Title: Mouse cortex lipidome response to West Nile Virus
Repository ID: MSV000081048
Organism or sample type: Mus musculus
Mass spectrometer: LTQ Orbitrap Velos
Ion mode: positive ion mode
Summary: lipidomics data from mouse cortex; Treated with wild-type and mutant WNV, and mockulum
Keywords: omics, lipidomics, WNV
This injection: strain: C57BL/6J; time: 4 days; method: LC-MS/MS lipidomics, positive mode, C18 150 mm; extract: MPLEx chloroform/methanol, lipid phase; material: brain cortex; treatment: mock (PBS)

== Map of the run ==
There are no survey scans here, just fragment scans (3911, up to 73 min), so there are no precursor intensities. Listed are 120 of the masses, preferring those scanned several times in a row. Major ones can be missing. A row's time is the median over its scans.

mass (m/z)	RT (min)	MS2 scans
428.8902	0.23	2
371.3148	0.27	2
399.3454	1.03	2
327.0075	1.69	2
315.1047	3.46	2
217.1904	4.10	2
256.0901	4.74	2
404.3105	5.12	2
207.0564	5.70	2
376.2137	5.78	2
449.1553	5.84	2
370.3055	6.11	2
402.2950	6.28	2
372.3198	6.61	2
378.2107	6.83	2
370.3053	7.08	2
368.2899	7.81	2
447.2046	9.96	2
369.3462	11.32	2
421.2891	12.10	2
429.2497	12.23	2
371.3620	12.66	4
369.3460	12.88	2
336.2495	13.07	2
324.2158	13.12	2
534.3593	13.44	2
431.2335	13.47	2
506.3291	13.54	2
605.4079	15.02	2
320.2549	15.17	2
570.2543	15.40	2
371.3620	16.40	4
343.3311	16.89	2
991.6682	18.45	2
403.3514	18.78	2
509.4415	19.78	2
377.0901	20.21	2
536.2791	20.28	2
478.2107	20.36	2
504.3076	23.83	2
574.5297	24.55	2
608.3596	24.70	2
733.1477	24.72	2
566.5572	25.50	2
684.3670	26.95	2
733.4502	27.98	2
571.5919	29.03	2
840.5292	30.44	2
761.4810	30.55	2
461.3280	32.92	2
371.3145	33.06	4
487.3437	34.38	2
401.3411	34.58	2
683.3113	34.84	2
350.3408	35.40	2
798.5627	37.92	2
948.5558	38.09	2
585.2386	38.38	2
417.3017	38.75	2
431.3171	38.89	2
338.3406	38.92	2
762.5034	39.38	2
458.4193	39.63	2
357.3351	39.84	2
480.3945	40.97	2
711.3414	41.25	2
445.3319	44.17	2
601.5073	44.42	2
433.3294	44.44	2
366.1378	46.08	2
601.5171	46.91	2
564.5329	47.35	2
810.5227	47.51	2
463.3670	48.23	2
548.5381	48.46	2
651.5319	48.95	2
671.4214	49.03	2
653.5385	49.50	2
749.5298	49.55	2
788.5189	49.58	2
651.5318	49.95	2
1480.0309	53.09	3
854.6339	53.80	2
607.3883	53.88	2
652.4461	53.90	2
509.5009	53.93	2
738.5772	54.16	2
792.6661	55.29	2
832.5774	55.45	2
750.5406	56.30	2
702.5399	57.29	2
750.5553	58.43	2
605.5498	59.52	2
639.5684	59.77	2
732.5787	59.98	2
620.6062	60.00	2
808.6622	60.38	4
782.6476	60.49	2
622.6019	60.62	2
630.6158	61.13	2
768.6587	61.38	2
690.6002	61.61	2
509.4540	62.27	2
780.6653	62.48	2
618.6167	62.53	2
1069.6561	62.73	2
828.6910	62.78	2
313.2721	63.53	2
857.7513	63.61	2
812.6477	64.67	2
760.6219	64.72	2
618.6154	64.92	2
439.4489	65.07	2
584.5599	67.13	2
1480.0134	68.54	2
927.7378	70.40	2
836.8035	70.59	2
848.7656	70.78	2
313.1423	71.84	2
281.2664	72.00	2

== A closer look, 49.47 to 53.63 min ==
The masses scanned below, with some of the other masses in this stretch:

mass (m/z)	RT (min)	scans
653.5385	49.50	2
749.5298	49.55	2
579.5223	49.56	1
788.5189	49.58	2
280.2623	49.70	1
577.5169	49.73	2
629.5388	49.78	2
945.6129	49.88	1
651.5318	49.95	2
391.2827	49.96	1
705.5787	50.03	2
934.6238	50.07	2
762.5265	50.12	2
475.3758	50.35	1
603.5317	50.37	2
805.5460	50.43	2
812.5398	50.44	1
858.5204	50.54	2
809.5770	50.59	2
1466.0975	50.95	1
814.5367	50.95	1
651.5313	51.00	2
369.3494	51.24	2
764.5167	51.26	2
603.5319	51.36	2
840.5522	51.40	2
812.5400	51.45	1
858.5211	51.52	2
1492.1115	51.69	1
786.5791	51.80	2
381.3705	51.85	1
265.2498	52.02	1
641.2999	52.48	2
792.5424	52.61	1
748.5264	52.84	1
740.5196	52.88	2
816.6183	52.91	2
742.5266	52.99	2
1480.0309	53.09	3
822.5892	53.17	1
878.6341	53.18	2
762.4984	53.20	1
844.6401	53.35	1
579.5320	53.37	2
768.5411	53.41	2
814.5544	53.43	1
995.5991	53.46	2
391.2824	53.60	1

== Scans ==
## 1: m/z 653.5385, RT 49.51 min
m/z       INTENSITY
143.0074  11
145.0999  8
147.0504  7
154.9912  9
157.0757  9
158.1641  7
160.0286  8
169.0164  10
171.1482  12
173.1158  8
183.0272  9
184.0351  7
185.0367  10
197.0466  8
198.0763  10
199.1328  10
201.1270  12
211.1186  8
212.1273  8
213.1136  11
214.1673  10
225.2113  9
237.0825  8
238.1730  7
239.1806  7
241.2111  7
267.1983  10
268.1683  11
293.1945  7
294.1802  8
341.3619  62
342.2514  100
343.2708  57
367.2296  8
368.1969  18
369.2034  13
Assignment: By mass alone: 158.1641 C8H20N3+, 157.0757 C10H9N2+.

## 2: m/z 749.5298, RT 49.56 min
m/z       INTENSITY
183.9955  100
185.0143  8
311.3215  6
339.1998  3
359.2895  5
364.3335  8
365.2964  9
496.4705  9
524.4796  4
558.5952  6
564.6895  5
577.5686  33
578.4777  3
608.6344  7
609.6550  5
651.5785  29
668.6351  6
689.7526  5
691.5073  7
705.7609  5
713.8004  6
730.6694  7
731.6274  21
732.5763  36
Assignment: Ion formula probably C40H78O10P+. A better scan would help confirm this. Some main peaks are unassigned, so the spectrum may be mixed.

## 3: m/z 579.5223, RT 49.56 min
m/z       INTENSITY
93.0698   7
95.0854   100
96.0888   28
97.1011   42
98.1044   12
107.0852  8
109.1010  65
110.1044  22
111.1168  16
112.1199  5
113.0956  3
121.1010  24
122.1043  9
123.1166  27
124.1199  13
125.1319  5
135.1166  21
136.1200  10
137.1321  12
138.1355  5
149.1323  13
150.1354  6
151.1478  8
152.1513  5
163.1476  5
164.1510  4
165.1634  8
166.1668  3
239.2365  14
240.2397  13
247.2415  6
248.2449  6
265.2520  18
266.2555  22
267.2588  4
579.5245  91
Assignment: By mass alone: 165.1634 C12H21+, 163.1476 C12H19+, 151.1478 C11H19+, 149.1323 C11H17+, 137.1321 C10H17+, 135.1166 C10H15+, 125.1319 C9H17+, 123.1166 C9H15+, 121.1010 C9H13+, 111.1168 C8H15+, 109.1010 C8H13+, 107.0852 C8H11+, 97.1011 C7H13+, 95.0854 C7H11+, 93.0698 C7H9+. Candidate ion formulas, none certain: C39H67N2O+, score 0.08.

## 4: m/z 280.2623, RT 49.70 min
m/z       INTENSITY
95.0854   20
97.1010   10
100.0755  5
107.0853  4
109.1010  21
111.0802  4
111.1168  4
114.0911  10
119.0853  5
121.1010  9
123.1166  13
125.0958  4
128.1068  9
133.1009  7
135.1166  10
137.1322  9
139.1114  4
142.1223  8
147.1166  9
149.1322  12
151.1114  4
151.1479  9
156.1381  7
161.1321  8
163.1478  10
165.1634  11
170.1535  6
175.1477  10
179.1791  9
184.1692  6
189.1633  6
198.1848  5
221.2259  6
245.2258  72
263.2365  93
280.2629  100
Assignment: Likely the lipid FA 18:2 amide (C18H33NO, [M+H]+). (p = 0.82).
Peak formulas, by exact mass:
  m/z 280.2629 precursor
  m/z 263.2365 C18H31O+
  m/z 245.2258 C18H29+
  m/z 221.2259 C16H29+
  m/z 198.1848 C12H24NO+
  m/z 184.1692 C11H22NO+
  m/z 179.1791 C13H23+
  m/z 170.1535 C10H20NO+
  m/z 165.1634 C12H21+
  m/z 163.1478 C12H19+
  m/z 156.1381 C9H18NO+
  m/z 151.1479 C11H19+
  m/z 149.1322 C11H17+
  m/z 147.1166 C11H15+
  m/z 142.1223 C8H16NO+
  m/z 139.1114 C9H15O+
  m/z 137.1322 C10H17+
  m/z 135.1166 C10H15+
  m/z 133.1009 C10H13+
  m/z 128.1068 C7H14NO+
  m/z 125.0958 C8H13O+
  m/z 123.1166 C9H15+
  m/z 121.1010 C9H13+
  m/z 119.0853 C9H11+
  m/z 114.0911 C6H12NO+
  m/z 111.1168 C8H15+
  m/z 109.1010 C8H13+
  m/z 107.0853 C8H11+
  m/z 100.0755 C5H10NO+
  m/z 97.1010 C7H13+
  m/z 95.0854 C7H11+

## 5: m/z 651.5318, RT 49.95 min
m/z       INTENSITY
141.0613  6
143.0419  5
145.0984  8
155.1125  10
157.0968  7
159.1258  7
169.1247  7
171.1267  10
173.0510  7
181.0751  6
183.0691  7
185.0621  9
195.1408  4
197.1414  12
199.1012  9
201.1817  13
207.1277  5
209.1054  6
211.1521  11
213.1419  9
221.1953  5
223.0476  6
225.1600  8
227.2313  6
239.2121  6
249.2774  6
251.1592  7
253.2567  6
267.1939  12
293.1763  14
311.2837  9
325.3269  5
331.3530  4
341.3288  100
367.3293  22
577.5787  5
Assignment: Ion formula C43H71O4+; adduct and structure open. A better scan would help confirm this. Some main peaks are unassigned, so the spectrum may be mixed.

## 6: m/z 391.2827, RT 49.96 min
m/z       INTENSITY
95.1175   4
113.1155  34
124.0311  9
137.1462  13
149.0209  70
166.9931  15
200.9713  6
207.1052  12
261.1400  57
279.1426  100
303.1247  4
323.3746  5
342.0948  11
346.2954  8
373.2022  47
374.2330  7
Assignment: Ion formula probably C24H39O4+. The call may need more than this one scan. Some main peaks are unassigned, so the spectrum may be mixed.

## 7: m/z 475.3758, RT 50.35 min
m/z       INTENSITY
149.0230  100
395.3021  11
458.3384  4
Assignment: C30H51O4+; most likely C30H50O4 as [M+H]+. No structure assigned. (p = 0.87). Class: Benzene and substituted derivatives.
Ranked candidates for C30H50O4 [M+H]+:
  Diundecyl phthalate, CCCCCCCCCCCOC(=O)c1ccccc1C(=O)OCCCCCCCCCCC: 20%
  2-docosoxycarbonylbenzoic acid, CCCCCCCCCCCCCCCCCCCCCCOC(=O)c1ccccc1C(=O)O: 9%
  bis(9-methyldecyl) benzene-1,2-dicarboxylate, CC(C)CCCCCCCCOC(=O)c1ccccc1C(=O)OCCCCCCCCC(C)C: 5%
  something else: 66%
Peak formulas, by exact mass:
  m/z 149.0230 C8H5O3+

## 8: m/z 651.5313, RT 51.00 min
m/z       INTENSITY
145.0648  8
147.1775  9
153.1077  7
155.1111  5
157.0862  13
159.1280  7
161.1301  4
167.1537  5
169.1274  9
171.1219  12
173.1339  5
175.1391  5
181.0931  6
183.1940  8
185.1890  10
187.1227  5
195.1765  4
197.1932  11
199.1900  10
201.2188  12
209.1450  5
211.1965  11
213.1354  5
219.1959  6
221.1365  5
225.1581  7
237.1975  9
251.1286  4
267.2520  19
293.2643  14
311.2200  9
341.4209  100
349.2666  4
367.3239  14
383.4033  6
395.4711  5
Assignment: Ion formula probably C43H71O4+. Some main peaks are unassigned, so the spectrum may be mixed.

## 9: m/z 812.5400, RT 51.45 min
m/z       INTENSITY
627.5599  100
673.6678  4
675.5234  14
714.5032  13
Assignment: Ion formula probably C44H79NO10P+.
Peak formulas, by exact mass:
  m/z 714.5032 C39H73NO8P+

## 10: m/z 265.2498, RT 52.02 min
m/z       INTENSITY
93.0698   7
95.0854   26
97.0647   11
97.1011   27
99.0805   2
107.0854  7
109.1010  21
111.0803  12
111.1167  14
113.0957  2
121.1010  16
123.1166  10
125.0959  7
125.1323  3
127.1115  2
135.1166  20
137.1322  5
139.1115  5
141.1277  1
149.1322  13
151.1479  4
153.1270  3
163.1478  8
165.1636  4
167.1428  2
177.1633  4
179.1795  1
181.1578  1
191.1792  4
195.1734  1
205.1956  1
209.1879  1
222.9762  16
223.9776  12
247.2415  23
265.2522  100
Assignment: Ion formula C18H33O+; adduct and structure open. (p = 1.00). Class: Fatty Acyls.
Peak formulas, by exact mass:
  m/z 265.2522 precursor
  m/z 247.2415 C18H31+
  m/z 205.1956 C15H25+
  m/z 195.1734 C13H23O+
  m/z 191.1792 C14H23+
  m/z 181.1578 C12H21O+
  m/z 179.1795 C13H23+
  m/z 177.1633 C13H21+
  m/z 167.1428 C11H19O+
  m/z 165.1636 C12H21+
  m/z 163.1478 C12H19+
  m/z 153.1270 C10H17O+
  m/z 151.1479 C11H19+
  m/z 149.1322 C11H17+
  m/z 141.1277 C9H17O+
  m/z 139.1115 C9H15O+
  m/z 137.1322 C10H17+
  m/z 135.1166 C10H15+
  m/z 127.1115 C8H15O+
  m/z 125.1323 C9H17+
  m/z 125.0959 C8H13O+
  m/z 123.1166 C9H15+
  m/z 121.1010 C9H13+
  m/z 113.0957 C7H13O+
  m/z 111.1167 C8H15+
  m/z 111.0803 C7H11O+
  m/z 109.1010 C8H13+
  m/z 107.0854 C8H11+
  m/z 99.0805 C6H11O+
  m/z 97.1011 C7H13+
  m/z 97.0647 C6H9O+
  m/z 95.0854 C7H11+
  m/z 93.0698 C7H9+

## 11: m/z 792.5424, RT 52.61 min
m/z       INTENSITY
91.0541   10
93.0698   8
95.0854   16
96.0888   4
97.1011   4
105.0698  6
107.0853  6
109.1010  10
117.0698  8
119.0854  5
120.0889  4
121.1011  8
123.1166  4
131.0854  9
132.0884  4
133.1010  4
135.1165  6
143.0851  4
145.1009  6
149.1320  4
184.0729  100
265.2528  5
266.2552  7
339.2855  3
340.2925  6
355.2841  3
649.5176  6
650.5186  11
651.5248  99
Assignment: Ion formula probably C45H77NO8P+. What was isolated is the M+2 isotope of that ion. (p = 0.84)

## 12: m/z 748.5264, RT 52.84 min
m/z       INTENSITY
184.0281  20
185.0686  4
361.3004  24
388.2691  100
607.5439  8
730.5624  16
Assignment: Candidate ion formulas, none certain: C43H75NO7P+, score 0.52. If right, neutral C43H74NO7P, [M+H]+.

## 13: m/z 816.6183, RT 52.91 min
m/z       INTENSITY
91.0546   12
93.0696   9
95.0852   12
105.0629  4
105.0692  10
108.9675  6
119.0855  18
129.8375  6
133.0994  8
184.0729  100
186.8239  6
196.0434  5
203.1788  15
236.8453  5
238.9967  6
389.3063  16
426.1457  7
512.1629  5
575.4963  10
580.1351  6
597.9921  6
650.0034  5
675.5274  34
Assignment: By mass alone: 119.0855 C9H11+, 105.0692 C8H9+, 95.0852 C7H11+, 93.0696 C7H9+, 91.0546 C7H7+.

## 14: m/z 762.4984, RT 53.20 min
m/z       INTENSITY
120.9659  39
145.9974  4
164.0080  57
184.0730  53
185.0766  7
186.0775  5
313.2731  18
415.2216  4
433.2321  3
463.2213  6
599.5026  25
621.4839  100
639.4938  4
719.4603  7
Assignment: Ion formula probably C41H74NNaO8P+. (p = 0.74). Class: Glycerophospholipids.
Peak formulas, by exact mass:
  m/z 719.4603 C39H69NaO8P+
  m/z 621.4839 C39H66NaO4+
  m/z 463.2213 C23H37NaO6P+
  m/z 313.2731 C19H37O3+
  m/z 164.0080 C2H8NNaO4P+

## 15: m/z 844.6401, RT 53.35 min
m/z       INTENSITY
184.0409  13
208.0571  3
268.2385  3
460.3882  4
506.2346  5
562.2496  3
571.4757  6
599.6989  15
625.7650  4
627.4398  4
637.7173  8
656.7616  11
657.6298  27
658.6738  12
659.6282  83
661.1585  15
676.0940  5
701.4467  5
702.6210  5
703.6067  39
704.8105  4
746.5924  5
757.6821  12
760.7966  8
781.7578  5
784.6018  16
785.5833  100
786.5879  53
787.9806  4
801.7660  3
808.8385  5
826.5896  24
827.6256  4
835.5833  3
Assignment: Ion formula probably C47H91NO9P+.

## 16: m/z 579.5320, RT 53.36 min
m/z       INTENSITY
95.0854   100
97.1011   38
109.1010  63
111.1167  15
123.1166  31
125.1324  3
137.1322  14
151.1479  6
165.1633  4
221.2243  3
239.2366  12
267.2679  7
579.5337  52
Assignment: Ion formula probably C37H71O4+.
Peak formulas, by exact mass:
  m/z 579.5337 precursor
  m/z 267.2679 C18H35O+
  m/z 239.2366 C16H31O+
  m/z 165.1633 C12H21+
  m/z 151.1479 C11H19+
  m/z 137.1322 C10H17+
  m/z 123.1166 C9H15+
  m/z 111.1167 C8H15+
  m/z 109.1010 C8H13+
  m/z 97.1011 C7H13+
  m/z 95.0854 C7H11+

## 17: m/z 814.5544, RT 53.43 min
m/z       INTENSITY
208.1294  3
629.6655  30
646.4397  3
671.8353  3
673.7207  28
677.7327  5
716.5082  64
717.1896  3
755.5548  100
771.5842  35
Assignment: A weak lead: PS 36:0, C42H82NO10P, [M+Na]+.

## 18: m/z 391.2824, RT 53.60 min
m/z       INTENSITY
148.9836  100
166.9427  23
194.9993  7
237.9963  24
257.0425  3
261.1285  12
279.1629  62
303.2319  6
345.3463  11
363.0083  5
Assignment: C24H39O4+; most likely C24H38O4 as [M+H]+. No structure assigned. Some main peaks are unassigned, so the spectrum may be mixed.

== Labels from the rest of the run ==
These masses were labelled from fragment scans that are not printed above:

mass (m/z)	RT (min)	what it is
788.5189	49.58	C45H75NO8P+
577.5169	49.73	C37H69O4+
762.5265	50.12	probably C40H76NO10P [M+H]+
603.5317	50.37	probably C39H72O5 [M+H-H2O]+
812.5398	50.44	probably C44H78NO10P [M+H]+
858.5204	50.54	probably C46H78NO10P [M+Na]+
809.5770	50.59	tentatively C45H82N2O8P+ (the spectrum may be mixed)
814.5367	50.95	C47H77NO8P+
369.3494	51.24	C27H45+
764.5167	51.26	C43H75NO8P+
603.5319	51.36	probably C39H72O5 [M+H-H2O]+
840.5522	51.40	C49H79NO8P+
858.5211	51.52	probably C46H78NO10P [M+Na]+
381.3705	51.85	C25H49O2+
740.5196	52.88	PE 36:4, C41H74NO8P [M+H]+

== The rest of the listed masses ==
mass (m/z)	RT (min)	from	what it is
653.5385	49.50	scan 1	no label
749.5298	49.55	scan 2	tentatively C40H78O10P+ (the spectrum may be mixed)
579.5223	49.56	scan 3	no label
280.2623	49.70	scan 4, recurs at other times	likely FA 18:2 amide, C18H33NO [M+H]+ (perhaps background, or a peak's tail)
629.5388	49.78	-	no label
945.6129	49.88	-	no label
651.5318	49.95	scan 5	probably C43H71O4+ (the spectrum may be mixed)
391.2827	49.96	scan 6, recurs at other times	tentatively C24H39O4+ (the spectrum may be mixed) (perhaps background, or a peak's tail)
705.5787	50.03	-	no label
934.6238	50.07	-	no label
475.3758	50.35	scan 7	probably C30H50O4 [M+H]+
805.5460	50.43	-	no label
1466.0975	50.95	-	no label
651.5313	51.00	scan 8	tentatively C43H71O4+ (the spectrum may be mixed)
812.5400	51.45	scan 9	tentatively C44H79NO10P+
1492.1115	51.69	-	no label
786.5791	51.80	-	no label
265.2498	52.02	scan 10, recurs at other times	C18H33O+ (perhaps background, or a peak's tail)
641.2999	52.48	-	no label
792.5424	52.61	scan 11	perhaps an isotope peak of C45H77NO8P+
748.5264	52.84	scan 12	no label
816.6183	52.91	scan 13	no label
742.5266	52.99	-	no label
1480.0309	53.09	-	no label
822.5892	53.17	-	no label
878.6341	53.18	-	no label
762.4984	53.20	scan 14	tentatively C41H74NNaO8P+
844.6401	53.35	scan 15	tentatively C47H91NO9P+
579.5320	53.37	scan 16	tentatively C37H71O4+
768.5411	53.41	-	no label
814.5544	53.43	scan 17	tentatively PS 36:0, C42H82NO10P [M+Na]+
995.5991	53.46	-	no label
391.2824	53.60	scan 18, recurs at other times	probably C24H38O4 [M+H]+ (the spectrum may be mixed) (perhaps background, or a peak's tail)